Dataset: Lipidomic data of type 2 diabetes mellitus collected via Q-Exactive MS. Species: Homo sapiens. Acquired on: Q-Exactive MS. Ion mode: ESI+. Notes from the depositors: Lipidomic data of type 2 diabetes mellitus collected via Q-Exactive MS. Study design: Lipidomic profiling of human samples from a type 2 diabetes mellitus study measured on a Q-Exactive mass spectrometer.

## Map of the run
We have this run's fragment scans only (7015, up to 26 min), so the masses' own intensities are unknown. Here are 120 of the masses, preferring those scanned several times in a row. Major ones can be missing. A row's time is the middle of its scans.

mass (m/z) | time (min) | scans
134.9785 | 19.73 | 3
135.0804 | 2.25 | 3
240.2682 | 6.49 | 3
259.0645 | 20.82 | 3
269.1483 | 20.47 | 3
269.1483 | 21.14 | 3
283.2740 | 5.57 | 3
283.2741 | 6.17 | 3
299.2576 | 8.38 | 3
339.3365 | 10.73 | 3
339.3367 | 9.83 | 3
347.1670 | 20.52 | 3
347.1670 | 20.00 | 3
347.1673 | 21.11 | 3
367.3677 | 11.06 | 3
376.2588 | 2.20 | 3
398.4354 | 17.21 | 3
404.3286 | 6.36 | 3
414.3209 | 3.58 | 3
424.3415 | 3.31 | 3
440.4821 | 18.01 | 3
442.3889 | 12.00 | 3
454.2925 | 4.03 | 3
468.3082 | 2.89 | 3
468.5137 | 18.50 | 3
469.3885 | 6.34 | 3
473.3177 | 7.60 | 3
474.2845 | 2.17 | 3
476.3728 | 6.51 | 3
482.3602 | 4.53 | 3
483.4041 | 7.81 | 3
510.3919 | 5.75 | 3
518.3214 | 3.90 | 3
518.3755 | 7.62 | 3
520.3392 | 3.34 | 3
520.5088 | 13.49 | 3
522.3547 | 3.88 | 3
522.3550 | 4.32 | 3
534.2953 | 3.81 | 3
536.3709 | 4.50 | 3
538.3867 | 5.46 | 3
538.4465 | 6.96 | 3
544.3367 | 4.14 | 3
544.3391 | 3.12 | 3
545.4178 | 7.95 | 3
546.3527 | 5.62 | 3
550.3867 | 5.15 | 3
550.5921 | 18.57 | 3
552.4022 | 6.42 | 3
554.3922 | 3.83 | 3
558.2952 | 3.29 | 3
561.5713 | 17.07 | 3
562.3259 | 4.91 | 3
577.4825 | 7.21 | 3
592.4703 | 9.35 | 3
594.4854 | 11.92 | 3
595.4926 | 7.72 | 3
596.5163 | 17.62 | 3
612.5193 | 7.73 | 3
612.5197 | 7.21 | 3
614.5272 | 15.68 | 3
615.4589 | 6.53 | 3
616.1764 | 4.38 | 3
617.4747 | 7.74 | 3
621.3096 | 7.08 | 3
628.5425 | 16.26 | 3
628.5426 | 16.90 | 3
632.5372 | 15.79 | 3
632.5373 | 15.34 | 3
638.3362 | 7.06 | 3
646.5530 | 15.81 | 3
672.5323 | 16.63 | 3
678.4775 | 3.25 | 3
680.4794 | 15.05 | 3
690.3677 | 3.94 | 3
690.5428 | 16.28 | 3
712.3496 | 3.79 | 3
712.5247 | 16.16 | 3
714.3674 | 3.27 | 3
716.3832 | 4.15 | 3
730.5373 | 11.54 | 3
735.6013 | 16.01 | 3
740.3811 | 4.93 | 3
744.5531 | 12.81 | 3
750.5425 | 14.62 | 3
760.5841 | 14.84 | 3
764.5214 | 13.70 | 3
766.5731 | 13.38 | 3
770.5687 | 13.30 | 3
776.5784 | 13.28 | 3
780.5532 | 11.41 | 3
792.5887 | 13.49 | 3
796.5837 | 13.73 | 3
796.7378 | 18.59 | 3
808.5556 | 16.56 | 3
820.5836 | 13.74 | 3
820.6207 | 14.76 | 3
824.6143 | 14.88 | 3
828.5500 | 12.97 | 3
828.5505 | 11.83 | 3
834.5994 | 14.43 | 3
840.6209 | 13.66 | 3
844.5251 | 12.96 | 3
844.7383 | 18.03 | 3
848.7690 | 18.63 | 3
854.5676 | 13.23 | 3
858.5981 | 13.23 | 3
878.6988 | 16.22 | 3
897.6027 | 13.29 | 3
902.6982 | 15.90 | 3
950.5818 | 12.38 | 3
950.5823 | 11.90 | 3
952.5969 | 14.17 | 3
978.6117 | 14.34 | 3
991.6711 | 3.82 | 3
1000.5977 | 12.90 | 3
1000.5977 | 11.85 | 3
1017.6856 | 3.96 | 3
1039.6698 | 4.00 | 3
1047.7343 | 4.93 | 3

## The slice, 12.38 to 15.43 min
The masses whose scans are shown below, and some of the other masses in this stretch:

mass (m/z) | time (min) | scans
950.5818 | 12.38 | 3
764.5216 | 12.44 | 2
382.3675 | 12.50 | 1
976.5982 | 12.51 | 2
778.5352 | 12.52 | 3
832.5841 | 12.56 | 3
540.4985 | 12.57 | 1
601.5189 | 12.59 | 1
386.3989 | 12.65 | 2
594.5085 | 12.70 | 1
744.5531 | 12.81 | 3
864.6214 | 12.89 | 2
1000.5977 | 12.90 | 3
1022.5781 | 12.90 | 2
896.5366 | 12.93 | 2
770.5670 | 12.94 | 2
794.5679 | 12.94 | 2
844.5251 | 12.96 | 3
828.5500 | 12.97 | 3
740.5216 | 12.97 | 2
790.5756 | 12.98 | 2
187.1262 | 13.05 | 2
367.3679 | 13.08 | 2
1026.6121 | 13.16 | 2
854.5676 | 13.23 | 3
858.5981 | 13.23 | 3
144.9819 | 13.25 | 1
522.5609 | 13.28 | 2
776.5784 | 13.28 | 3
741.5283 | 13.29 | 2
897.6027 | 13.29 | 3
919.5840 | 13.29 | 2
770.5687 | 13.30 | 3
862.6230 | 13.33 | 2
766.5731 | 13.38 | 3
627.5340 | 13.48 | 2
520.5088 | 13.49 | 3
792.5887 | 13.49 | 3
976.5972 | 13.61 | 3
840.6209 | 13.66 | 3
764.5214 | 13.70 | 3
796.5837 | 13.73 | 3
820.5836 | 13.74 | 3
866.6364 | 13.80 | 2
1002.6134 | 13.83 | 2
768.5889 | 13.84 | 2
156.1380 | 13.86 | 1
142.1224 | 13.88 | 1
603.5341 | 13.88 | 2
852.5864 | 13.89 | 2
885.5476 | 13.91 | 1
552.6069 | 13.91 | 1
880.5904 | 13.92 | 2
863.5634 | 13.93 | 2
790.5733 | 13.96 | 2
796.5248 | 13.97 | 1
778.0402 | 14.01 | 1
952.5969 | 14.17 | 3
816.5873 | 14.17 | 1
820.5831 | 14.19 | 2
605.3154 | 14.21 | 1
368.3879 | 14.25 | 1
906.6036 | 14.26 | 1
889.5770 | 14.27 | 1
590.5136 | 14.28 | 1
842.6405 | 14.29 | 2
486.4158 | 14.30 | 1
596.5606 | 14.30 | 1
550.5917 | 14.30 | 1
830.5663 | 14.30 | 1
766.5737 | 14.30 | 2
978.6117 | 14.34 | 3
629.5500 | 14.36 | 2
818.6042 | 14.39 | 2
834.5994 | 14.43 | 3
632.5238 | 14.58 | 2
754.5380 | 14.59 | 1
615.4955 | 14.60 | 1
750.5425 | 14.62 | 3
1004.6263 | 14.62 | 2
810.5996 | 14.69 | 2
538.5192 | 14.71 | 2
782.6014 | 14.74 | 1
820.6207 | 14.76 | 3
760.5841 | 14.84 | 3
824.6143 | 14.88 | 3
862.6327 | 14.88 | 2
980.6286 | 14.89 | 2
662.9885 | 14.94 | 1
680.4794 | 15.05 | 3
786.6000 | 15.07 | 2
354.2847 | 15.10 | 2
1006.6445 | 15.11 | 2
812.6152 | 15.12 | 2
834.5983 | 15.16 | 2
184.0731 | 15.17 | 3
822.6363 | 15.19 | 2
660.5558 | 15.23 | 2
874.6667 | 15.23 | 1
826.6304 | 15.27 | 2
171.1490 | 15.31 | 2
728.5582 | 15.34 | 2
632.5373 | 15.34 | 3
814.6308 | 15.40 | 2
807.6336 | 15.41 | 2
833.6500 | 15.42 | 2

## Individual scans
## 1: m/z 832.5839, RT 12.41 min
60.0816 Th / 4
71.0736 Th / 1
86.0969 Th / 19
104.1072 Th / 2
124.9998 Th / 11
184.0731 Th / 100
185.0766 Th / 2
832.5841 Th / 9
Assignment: [M+H]+ of PC 40:7, C48H82NO8P (rule-based lipid annotation). Only the total of carbons and double bonds is known.
Peak formulas, by exact mass:
  m/z 832.5841 precursor
  m/z 184.0731 C5H15NO4P+
  m/z 124.9998 C2H6O4P+
  m/z 86.0969 C5H12N+
  m/z 60.0816 C3H10N+

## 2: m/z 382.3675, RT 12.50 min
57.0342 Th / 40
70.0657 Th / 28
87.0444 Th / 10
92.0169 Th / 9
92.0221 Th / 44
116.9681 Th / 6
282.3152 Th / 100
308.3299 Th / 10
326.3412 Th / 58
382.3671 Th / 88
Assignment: Ion formula C24H48NO2+; adduct and structure open.
Peak formulas, by exact mass:
  m/z 382.3671 precursor
  m/z 282.3152 C19H40N+
  m/z 87.0444 C4H7O2+
  m/z 70.0657 C4H8N+
  m/z 57.0342 C3H5O+
Chance of each structure for C24H47NO2 [M+H]+:
  N,N-bis(oxiran-2-ylmethyl)octadecan-1-amine, CCCCCCCCCCCCCCCCCCN(CC1CO1)CC1CO1: 0.31
  N-octadecyl-N-(oxiran-2-ylmethyl)propanamide, CCCCCCCCCCCCCCCCCCN(CC1CO1)C(=O)CC: 0.04
  other: 0.65

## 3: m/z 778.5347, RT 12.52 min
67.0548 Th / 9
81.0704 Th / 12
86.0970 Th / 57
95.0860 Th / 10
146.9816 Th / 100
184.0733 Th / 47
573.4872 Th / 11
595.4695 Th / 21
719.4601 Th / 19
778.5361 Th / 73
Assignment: Likely formula C42H78NO8P ([M+Na]+, ion C42H78NNaO8P+). Likely class: Glycerophospholipids.
Peak formulas, by exact mass:
  m/z 778.5361 precursor
  m/z 573.4872 C35H66NaO4+
  m/z 146.9816 C2H5NaO4P+
  m/z 95.0860 C7H11+
  m/z 86.0970 C5H12N+
  m/z 81.0704 C6H9+
  m/z 67.0548 C5H7+

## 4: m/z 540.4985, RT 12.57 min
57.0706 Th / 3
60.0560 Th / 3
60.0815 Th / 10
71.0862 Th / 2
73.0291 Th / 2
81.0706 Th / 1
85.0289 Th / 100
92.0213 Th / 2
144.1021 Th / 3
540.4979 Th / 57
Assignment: Fragments are those of a acylcarnitine. Mass fits CAR 26:0, C33H65NO4, as [M+H]+.
Peak formulas, by exact mass:
  m/z 540.4979 precursor
  m/z 85.0289 C4H5O2+
  m/z 60.0815 C3H10N+

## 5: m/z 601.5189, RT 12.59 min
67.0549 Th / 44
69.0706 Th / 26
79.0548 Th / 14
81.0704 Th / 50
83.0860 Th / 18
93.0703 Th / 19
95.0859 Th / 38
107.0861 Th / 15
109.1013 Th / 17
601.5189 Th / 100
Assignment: Likely formula C39H70O5 ([M+H-H2O]+, ion C39H69O4+). Likely class: Glycerolipids.
Peak formulas, by exact mass:
  m/z 601.5189 precursor
  m/z 109.1013 C8H13+
  m/z 107.0861 C8H11+
  m/z 95.0859 C7H11+
  m/z 93.0703 C7H9+
  m/z 83.0860 C6H11+
  m/z 81.0704 C6H9+
  m/z 79.0548 C6H7+
  m/z 69.0706 C5H9+
  m/z 67.0549 C5H7+

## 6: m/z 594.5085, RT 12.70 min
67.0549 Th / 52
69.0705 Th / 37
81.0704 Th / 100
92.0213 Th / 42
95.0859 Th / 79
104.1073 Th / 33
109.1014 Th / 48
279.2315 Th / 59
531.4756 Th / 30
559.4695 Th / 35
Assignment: Ion formula C36H68NO5+; adduct and structure open.
Peak formulas, by exact mass:
  m/z 109.1014 C8H13+
  m/z 95.0859 C7H11+
  m/z 81.0704 C6H9+
  m/z 69.0705 C5H9+
  m/z 67.0549 C5H7+

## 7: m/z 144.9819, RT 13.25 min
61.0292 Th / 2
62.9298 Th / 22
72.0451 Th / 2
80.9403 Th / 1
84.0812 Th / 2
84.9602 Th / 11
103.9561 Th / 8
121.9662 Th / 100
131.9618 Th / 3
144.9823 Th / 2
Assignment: Reads as inorganic or metal-containing ion.

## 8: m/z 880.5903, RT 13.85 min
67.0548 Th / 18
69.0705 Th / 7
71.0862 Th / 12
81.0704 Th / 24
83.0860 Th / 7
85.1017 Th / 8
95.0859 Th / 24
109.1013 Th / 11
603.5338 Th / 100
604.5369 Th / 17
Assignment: phosphatidylinositol; PI 36:2; C45H83O13P; [M+NH4]+.
Peak formulas, by exact mass:
  m/z 109.1013 C8H13+
  m/z 95.0859 C7H11+
  m/z 85.1017 C6H13+
  m/z 83.0860 C6H11+
  m/z 81.0704 C6H9+
  m/z 71.0862 C5H11+
  m/z 69.0705 C5H9+
  m/z 67.0548 C5H7+

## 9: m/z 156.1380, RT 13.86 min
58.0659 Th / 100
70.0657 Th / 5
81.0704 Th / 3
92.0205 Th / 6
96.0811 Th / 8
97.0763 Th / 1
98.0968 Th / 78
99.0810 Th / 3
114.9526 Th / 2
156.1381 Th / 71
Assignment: Tentatively Triacetonamine, CC1(C)CC(=O)CC(C)(C)N1 (C9H17NO, [M+H]+).
Peak formulas, by exact mass:
  m/z 156.1381 precursor
  m/z 98.0968 C6H12N+ loss of C3H6O
  m/z 96.0811 C6H10N+ loss of C3H8O
  m/z 70.0657 C4H8N+ loss of C5H10O
  m/z 58.0659 C3H8N+ loss of C6H10O
Chance of each structure for C9H17NO [M+H]+:
  Triacetonamine, CC1(C)CC(=O)CC(C)(C)N1: 0.66
  other: 0.34

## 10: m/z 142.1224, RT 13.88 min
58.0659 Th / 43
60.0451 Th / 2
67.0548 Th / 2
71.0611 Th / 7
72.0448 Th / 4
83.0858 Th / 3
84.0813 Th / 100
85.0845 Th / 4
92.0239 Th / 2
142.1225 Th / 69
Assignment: Likely formula C8H15NO ([M+H]+, ion C8H16NO+).
Peak formulas, by exact mass:
  m/z 142.1225 precursor
  m/z 84.0813 C5H10N+ loss of C3H6O
  m/z 58.0659 C3H8N+ loss of C5H8O

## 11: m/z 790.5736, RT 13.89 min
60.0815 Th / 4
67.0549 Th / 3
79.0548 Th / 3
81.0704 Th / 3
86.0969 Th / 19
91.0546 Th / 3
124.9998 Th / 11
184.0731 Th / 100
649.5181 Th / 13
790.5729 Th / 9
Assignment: Tentative composition C44H82NNaO7P+. Another ion of the same compound would help confirm this.
Peak formulas, by exact mass:
  m/z 790.5729 precursor
  m/z 86.0969 C5H12N+

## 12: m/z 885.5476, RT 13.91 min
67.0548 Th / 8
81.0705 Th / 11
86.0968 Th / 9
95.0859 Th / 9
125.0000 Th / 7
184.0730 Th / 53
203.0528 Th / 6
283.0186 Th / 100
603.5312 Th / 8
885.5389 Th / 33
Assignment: Elutes with scan 8, and together they fit one molecule, C45H83O13P, as [M+NH4]+ there and [M+Na]+ here. Without that clue: Small ions: 95.0859 C7H11+, 86.0968 C5H12N+, 81.0705 C6H9+, 67.0548 C5H7+. No confident formula. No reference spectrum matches.

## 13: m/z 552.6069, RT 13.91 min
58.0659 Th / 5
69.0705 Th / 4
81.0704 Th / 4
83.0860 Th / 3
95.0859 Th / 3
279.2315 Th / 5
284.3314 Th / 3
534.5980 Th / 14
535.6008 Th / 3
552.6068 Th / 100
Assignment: Likely formula C37H77NO ([M+H]+, ion C37H78NO+).
Peak formulas, by exact mass:
  m/z 552.6068 precursor
  m/z 534.5980 C37H76N+ loss of H2O
  m/z 284.3314 C19H42N+
  m/z 95.0859 C7H11+
  m/z 83.0860 C6H11+
  m/z 81.0704 C6H9+
  m/z 69.0705 C5H9+
  m/z 58.0659 C3H8N+
Chance of each structure for C37H77NO [M+H]+:
  CCCCCCCCCCCCCCCCCCN(C)CC(O)CCCCCCCCCCCCCCCC (in silico): 0.12
  other: 0.88

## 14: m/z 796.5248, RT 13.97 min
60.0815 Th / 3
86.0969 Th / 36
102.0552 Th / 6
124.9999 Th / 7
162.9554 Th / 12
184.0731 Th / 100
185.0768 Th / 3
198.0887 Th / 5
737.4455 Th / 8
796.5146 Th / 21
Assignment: Probably PC 34:2, C42H80NO8P, as [M+K]+. Another ion of the same compound would help confirm this.
Peak formulas, by exact mass:
  m/z 162.9554 C2H5KO4P+
  m/z 102.0552 C4H8NO2+
  m/z 86.0969 C5H12N+

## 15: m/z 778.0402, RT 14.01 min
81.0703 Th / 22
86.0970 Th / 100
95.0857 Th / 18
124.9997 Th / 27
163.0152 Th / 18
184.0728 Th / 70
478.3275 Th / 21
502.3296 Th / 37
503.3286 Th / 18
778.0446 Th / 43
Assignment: Small ions: 95.0857 C7H11+, 86.0970 C5H12N+, 81.0703 C6H9+. No confident formula. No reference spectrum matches.

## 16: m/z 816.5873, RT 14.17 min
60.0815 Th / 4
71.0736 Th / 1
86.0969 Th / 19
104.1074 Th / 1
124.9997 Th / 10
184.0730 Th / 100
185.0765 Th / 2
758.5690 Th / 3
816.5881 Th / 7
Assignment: Tentative composition C46H84NNaO7P+. Likely class: Glycerophospholipids.
Peak formulas, by exact mass:
  m/z 816.5881 precursor
  m/z 86.0969 C5H12N+

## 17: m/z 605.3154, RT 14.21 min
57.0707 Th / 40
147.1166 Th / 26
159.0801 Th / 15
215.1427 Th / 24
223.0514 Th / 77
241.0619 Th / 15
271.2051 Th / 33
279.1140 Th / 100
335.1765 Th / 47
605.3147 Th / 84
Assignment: [M+H]+ of C33H50O6P2, probably Bis (2,4-di-tert-butylphenyl) pentaerythritol diphosphite, CC(C)(C)c1ccc(OP2OCC3(CO2)COP(Oc2ccc(C(C)(C)C)cc2C(C)(C)C)OC3)c(C(C)(C)C)c1. Likely class: Benzene and substituted derivatives.
Peak formulas, by exact mass:
  m/z 605.3147 precursor
  m/z 335.1765 C12H33O6P2+
  m/z 223.0514 C11H12O3P+
  m/z 215.1427 C15H19O+
  m/z 159.0801 C11H11O+
  m/z 147.1166 C11H15+
  m/z 57.0707 C4H9+
Chance of each structure for C33H50O6P2 [M+H]+:
  Bis (2,4-di-tert-butylphenyl) pentaerythritol diphosphite, CC(C)(C)c1ccc(OP2OCC3(CO2)COP(Oc2ccc(C(C)(C)C)cc2C(C)(C)C)OC3)c(C(C)(C)C)c1: 0.76
  other: 0.24

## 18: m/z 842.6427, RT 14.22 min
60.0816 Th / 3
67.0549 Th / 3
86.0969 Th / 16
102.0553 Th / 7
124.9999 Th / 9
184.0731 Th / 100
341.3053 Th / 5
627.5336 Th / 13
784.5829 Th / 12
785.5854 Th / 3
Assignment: Small ions: 102.0553 C4H8NO2+, 86.0969 C5H12N+. No confident formula. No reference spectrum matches.

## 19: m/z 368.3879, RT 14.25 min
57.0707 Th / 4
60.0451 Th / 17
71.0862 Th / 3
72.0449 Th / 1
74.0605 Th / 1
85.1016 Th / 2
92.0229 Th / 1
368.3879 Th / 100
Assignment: [M+H]+ of C24H49NO; a weak lead is N-docosylacetamide, CCCCCCCCCCCCCCCCCCCCCCNC(C)=O or something close to it. Likely class: Carboxylic acids and derivatives.
Peak formulas, by exact mass:
  m/z 368.3879 precursor
  m/z 85.1016 C6H13+
  m/z 71.0862 C5H11+
  m/z 60.0451 C2H6NO+
  m/z 57.0707 C4H9+

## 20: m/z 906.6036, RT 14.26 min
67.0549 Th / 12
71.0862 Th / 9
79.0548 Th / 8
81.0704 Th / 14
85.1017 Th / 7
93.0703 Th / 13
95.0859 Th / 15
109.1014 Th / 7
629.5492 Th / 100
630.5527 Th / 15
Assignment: PI 38:3, C47H85O13P, [M+NH4]+; phosphatidylinositol by its class-specific fragments.
Peak formulas, by exact mass:
  m/z 109.1014 C8H13+
  m/z 95.0859 C7H11+
  m/z 93.0703 C7H9+
  m/z 85.1017 C6H13+
  m/z 81.0704 C6H9+
  m/z 79.0548 C6H7+
  m/z 71.0862 C5H11+
  m/z 67.0549 C5H7+

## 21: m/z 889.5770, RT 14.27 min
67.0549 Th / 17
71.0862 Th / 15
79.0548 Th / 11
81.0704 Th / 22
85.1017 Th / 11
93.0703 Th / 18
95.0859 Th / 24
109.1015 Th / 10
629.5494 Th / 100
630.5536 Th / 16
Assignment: Appears at about the same time as scan 20, and together they fit one molecule, C47H85O13P, as [M+NH4]+ there and [M+H]+ here. The ion is then C47H86O13P+.
Peak formulas, by exact mass:
  m/z 109.1015 C8H13+
  m/z 95.0859 C7H11+
  m/z 93.0703 C7H9+
  m/z 85.1017 C6H13+
  m/z 81.0704 C6H9+
  m/z 79.0548 C6H7+
  m/z 71.0862 C5H11+
  m/z 67.0549 C5H7+

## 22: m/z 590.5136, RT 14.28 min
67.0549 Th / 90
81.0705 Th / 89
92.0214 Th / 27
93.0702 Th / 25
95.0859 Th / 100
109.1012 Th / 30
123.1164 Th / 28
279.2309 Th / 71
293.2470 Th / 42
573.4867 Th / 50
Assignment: Likely formula C37H64O4 ([M+NH4]+, ion C37H68NO4+).
Peak formulas, by exact mass:
  m/z 123.1164 C9H15+
  m/z 109.1012 C8H13+
  m/z 95.0859 C7H11+
  m/z 93.0702 C7H9+
  m/z 81.0705 C6H9+
  m/z 67.0549 C5H7+

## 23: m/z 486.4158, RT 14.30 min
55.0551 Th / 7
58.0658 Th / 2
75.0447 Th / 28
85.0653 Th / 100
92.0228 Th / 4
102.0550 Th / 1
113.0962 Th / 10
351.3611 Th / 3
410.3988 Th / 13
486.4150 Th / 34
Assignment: Tentative composition C28H56NO5+.
Peak formulas, by exact mass:
  m/z 486.4150 precursor
  m/z 113.0962 C7H13O+
  m/z 85.0653 C5H9O+
  m/z 75.0447 C3H7O2+
  m/z 55.0551 C4H7+

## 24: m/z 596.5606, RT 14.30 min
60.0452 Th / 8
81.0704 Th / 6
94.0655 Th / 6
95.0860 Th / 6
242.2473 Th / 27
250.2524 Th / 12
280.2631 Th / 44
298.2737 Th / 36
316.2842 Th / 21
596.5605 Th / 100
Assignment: Tentative composition C37H74NO4+.

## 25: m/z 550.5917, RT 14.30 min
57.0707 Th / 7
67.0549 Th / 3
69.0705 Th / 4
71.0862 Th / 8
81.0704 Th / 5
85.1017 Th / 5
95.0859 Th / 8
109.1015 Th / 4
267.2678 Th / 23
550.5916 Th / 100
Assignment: Ion formula C37H76NO+; adduct and structure open.
Peak formulas, by exact mass:
  m/z 550.5916 precursor
  m/z 109.1015 C8H13+
  m/z 95.0859 C7H11+
  m/z 85.1017 C6H13+
  m/z 81.0704 C6H9+
  m/z 71.0862 C5H11+
  m/z 69.0705 C5H9+
  m/z 67.0549 C5H7+
  m/z 57.0707 C4H9+

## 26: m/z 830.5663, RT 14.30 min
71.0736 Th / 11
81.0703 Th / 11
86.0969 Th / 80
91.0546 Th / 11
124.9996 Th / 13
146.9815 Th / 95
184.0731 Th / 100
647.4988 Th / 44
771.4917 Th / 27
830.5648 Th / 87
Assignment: Ion formula C46H82NNaO8P+; adduct and structure open. Likely class: Glycerophospholipids.
Peak formulas, by exact mass:
  m/z 830.5648 precursor
  m/z 647.4988 C34H73NaO7P+
  m/z 146.9815 C2H5NaO4P+
  m/z 91.0546 C7H7+
  m/z 86.0969 C5H12N+
  m/z 81.0703 C6H9+

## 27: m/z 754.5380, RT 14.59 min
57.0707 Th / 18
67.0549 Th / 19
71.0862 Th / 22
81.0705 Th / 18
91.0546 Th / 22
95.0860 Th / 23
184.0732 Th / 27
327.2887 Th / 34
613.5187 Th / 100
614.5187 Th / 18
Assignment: Ion formula C42H77NO8P+; adduct and structure open. Likely class: Glycerophospholipids.
Peak formulas, by exact mass:
  m/z 613.5187 C40H69O4+
  m/z 184.0732 C5H15NO4P+
  m/z 95.0860 C7H11+
  m/z 91.0546 C7H7+
  m/z 81.0705 C6H9+
  m/z 71.0862 C5H11+
  m/z 67.0549 C5H7+
  m/z 57.0707 C4H9+

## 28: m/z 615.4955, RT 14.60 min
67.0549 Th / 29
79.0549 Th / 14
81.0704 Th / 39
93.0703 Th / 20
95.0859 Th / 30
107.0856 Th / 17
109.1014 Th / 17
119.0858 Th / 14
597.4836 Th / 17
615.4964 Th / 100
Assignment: Ion formula C39H67O5+; adduct and structure open. Likely class: Glycerolipids.
Peak formulas, by exact mass:
  m/z 615.4964 precursor
  m/z 119.0858 C9H11+
  m/z 109.1014 C8H13+
  m/z 107.0856 C8H11+
  m/z 95.0859 C7H11+
  m/z 93.0703 C7H9+
  m/z 81.0704 C6H9+
  m/z 79.0549 C6H7+
  m/z 67.0549 C5H7+

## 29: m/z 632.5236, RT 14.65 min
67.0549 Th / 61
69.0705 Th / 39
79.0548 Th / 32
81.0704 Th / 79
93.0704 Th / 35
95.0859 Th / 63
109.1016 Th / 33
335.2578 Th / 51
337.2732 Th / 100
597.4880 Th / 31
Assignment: diacylglycerol; DG 18:2_18:3; C39H66O5; [M+NH4]+. Chain lengths come from the fragments; sn-positions and double-bond positions are open.
Peak formulas, by exact mass:
  m/z 597.4880 C39H65O4+ loss of H2O + NH3
  m/z 335.2578 C21H35O3+
  m/z 109.1016 C8H13+
  m/z 95.0859 C7H11+
  m/z 93.0704 C7H9+
  m/z 81.0704 C6H9+
  m/z 79.0548 C6H7+
  m/z 69.0705 C5H9+
  m/z 67.0549 C5H7+

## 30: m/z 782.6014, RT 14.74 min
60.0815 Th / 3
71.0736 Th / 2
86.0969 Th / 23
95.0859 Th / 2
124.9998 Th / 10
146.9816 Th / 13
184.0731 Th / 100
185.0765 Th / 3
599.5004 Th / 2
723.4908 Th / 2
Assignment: Tentative composition C45H85NO7P+.
Peak formulas, by exact mass:
  m/z 184.0731 C5H15NO4P+
  m/z 124.9998 C2H6O4P+
  m/z 86.0969 C5H12N+

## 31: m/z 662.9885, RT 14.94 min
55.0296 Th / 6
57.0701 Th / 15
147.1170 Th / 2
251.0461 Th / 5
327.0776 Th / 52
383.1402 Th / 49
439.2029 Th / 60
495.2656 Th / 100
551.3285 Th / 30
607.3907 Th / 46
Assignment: Small ions: 57.0701 C4H9+, 55.0296 C2H3N2+. No confident formula. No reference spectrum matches.

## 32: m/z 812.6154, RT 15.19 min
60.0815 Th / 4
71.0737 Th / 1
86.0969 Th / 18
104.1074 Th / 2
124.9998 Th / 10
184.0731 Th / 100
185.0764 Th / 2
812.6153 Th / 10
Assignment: PC 38:3, C46H86NO8P, [M+H]+; phosphatidylcholine by its class-specific fragments.
Peak formulas, by exact mass:
  m/z 812.6153 precursor
  m/z 184.0731 C5H15NO4P+
  m/z 124.9998 C2H6O4P+
  m/z 86.0969 C5H12N+
  m/z 60.0815 C3H10N+

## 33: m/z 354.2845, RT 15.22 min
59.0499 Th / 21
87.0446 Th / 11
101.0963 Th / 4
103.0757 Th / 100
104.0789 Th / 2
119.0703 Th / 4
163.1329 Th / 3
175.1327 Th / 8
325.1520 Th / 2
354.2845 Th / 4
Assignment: Likely formula C17H36O6 ([M+NH4]+, ion C17H40NO6+). Likely class: Organooxygen compounds.
Peak formulas, by exact mass:
  m/z 354.2845 precursor
  m/z 175.1327 C9H19O3+
  m/z 103.0757 C5H11O2+
  m/z 87.0446 C4H7O2+
  m/z 59.0499 C3H7O+
Chance of each structure for C17H36O6 [M+NH4]+:
  CCCCOCCOCCOCOCCOCCOCCCC: 0.42
  other: 0.58

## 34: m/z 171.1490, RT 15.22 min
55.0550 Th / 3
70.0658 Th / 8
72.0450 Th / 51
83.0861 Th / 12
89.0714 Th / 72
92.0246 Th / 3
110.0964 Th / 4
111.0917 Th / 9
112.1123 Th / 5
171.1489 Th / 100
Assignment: Likely formula C9H18N2O ([M+H]+, ion C9H19N2O+).
Peak formulas, by exact mass:
  m/z 171.1489 precursor
  m/z 112.1123 C7H14N+ loss of C2H5NO
  m/z 111.0917 C6H11N2+ loss of C3H8O
  m/z 110.0964 C7H12N+ loss of C2H7NO
  m/z 89.0714 C3H9N2O+ loss of C6H10
  m/z 83.0861 C6H11+ loss of C3H8N2O
  m/z 72.0450 C3H6NO+ loss of C6H13N
  m/z 70.0658 C4H8N+
  m/z 55.0550 C4H7+
Chance of each structure for C9H18N2O [M+H]+:
  3-Cyclohexyl-1,1-dimethylurea, CN(C)C(=O)NC1CCCCC1: 0.28
  other: 0.72

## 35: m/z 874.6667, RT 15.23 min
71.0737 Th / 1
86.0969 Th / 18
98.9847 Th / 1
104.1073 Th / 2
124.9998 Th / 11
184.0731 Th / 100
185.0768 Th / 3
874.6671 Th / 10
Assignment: Lipid: PC O-44:7 (C52H92NO7P, [M+H]+).
Peak formulas, by exact mass:
  m/z 874.6671 precursor
  m/z 184.0731 C5H15NO4P+
  m/z 124.9998 C2H6O4P+
  m/z 86.0969 C5H12N+

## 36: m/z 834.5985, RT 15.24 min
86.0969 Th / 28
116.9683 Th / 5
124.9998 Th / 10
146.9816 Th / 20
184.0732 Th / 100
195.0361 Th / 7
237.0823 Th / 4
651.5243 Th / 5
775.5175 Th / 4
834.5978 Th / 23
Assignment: Comes out with scan 32, and together they fit one molecule, C46H86NO8P, as [M+H]+ there and [M+Na]+ here. Going by this scan only: Lipid PC 40:6 (C48H84NO8P, [M+H]+); chains and positions are not fixed.
Peak formulas, by exact mass:
  m/z 834.5978 precursor
  m/z 184.0732 C5H15NO4P+
  m/z 124.9998 C2H6O4P+
  m/z 86.0969 C5H12N+

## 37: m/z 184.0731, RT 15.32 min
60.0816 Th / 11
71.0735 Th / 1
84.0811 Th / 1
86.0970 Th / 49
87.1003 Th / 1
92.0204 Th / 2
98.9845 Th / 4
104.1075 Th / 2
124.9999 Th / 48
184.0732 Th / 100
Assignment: Ion formula C5H15NO4P+; adduct and structure open.
Peak formulas, by exact mass:
  m/z 184.0732 precursor
  m/z 124.9999 C2H6O4P+ loss of C3H9N
  m/z 104.1075 C5H14NO+ loss of HPO3
  m/z 98.9845 H4O4P+ loss of C5H11N
  m/z 86.0970 C5H12N+ loss of H3PO4
  m/z 60.0816 C3H10N+

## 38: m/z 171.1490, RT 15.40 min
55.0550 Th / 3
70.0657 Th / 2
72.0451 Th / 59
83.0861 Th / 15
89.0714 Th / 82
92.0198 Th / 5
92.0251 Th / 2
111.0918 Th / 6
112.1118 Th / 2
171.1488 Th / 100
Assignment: Likely formula C9H18N2O ([M+H]+, ion C9H19N2O+).
Peak formulas, by exact mass:
  m/z 171.1488 precursor
  m/z 111.0918 C6H11N2+ loss of C3H8O
  m/z 89.0714 C3H9N2O+ loss of C6H10
  m/z 83.0861 C6H11+ loss of C3H8N2O
  m/z 72.0451 C3H6NO+ loss of C6H13N
Chance of each structure for C9H18N2O [M+H]+:
  3-Cyclohexyl-1,1-dimethylurea, CN(C)C(=O)NC1CCCCC1: 0.28
  other: 0.72

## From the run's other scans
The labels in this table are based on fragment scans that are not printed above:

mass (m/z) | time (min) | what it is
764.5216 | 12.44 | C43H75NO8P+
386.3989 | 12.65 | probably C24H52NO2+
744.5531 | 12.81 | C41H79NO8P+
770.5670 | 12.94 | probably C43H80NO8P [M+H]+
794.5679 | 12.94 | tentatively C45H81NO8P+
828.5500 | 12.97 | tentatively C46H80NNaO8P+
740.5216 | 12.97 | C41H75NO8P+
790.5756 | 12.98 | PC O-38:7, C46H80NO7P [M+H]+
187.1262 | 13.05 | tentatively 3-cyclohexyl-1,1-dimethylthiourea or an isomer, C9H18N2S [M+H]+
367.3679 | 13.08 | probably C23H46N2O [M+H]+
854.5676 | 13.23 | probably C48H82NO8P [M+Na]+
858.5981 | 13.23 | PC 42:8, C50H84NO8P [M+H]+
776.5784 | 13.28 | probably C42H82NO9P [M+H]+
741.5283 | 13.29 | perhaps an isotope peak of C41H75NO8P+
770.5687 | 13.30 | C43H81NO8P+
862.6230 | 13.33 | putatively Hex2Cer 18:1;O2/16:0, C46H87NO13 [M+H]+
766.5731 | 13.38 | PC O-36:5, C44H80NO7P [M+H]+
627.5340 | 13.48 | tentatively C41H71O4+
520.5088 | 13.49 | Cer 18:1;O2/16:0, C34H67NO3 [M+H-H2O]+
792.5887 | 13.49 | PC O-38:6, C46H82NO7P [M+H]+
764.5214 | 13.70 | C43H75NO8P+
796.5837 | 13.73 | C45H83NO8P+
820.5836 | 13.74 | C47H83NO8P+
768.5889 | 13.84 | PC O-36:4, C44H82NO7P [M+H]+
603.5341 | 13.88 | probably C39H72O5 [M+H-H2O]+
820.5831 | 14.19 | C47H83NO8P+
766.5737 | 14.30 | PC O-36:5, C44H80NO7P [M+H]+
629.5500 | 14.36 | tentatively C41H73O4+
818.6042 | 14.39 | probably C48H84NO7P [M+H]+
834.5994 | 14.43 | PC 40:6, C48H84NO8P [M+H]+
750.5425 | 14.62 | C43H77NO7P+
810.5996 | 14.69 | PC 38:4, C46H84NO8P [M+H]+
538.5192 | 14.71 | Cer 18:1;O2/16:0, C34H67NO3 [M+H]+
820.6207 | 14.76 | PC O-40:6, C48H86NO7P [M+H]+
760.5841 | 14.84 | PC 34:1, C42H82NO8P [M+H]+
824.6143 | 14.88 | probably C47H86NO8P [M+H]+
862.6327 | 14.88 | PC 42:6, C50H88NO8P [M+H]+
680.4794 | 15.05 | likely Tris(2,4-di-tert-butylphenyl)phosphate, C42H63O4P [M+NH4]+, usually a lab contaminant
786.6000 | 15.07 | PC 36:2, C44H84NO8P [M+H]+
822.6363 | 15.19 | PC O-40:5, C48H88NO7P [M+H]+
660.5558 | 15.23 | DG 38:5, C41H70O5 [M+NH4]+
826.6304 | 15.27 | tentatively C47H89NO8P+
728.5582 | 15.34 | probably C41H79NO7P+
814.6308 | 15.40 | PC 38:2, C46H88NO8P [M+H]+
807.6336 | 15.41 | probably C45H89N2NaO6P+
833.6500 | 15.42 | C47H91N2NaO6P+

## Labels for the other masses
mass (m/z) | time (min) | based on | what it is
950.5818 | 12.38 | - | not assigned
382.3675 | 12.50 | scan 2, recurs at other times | C24H48NO2+ (perhaps background, or a peak's tail)
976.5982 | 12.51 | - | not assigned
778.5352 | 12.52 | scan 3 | probably C42H78NO8P [M+Na]+
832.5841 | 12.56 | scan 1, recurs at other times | PC 40:7, C48H82NO8P [M+H]+ (perhaps background, or a peak's tail)
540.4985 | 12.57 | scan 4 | CAR 26:0, C33H65NO4 [M+H]+
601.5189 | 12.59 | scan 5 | probably C39H70O5 [M+H-H2O]+
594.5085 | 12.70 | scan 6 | C36H68NO5+
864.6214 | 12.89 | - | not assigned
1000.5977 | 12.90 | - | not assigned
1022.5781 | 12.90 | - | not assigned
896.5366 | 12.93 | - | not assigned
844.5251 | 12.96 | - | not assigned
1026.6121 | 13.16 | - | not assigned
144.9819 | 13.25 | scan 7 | probably an inorganic or metal-containing ion
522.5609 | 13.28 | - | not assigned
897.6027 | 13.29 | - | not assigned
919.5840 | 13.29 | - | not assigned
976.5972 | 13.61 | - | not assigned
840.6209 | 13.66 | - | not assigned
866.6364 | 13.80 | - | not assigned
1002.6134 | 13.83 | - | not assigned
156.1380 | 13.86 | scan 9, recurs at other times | tentatively Triacetonamine, C9H17NO [M+H]+, usually a lab contaminant (perhaps background, or a peak's tail)
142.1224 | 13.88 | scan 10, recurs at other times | probably C8H15NO [M+H]+ (perhaps background, or a peak's tail)
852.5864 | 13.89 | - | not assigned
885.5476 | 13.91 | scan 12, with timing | probably [M+Na]+ of the molecule that gives 880.5904 (PI 36:2)
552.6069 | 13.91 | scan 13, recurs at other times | probably C37H77NO [M+H]+ (perhaps background, or a peak's tail)
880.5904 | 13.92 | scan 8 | PI 36:2, C45H83O13P [M+NH4]+
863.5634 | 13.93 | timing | probably [M+H]+ of the molecule that gives 880.5904 (PI 36:2)
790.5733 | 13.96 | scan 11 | tentatively C44H82NNaO7P+
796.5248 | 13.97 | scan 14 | likely PC 34:2, C42H80NO8P [M+K]+
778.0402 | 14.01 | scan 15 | not assigned
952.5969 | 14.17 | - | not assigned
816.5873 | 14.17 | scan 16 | tentatively C46H84NNaO7P+
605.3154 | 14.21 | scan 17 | likely Bis (2,4-di-tert-butylphenyl) pentaerythritol diphosphite, C33H50O6P2 [M+H]+, usually a lab contaminant
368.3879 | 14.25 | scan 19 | tentatively N-docosylacetamide or an isomer, C24H49NO [M+H]+
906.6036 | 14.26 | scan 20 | PI 38:3, C47H85O13P [M+NH4]+
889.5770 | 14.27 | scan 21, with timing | probably [M+H]+ of the molecule that gives 906.6036 (PI 38:3)
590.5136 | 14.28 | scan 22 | probably C37H64O4 [M+NH4]+
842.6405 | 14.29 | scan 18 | not assigned
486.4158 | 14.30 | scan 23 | tentatively C28H56NO5+
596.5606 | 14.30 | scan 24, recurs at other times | tentatively C37H74NO4+ (perhaps background, or a peak's tail)
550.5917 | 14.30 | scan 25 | C37H76NO+
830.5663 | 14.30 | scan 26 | C46H82NNaO8P+
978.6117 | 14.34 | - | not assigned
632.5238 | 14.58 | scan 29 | DG 18:2_18:3, C39H66O5 [M+NH4]+
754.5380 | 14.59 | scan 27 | C42H77NO8P+
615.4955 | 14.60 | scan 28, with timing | probably [M+H]+ of the molecule that gives 632.5238 (DG 18:2_18:3)
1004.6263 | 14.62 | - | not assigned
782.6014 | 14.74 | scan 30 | tentatively C45H85NO7P+
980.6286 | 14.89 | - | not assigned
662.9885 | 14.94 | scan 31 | not assigned
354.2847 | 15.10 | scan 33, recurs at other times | probably C17H36O6 [M+NH4]+ (perhaps background, or a peak's tail)
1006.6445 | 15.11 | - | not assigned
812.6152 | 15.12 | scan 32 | PC 38:3, C46H86NO8P [M+H]+
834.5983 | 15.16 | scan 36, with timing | PC 40:6, C48H84NO8P [M+H]+, though it may just be [M+Na]+ of the molecule that gives 812.6152 (PC 38:3)
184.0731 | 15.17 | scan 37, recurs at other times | C5H15NO4P+ (perhaps background, or a peak's tail)
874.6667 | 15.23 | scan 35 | PC O-44:7, C52H92NO7P [M+H]+
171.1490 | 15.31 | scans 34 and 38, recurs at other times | probably C9H18N2O [M+H]+ (perhaps background, or a peak's tail)
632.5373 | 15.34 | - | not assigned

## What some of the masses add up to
- At 13.92 min, 3 masses probably come from one molecule, PI 36:2 (C45H83O13P): 880.5904 [M+NH4]+, 863.5634 [M+H]+ and 885.5476 [M+Na]+.
- At 14.26 min, 2 masses probably come from one molecule, PI 38:3 (C47H85O13P): 906.6036 [M+NH4]+ and 889.5770 [M+H]+.
- At 14.58 min, 2 masses probably come from one molecule, DG 18:2_18:3 (C39H66O5): 632.5238 [M+NH4]+ and 615.4955 [M+H]+.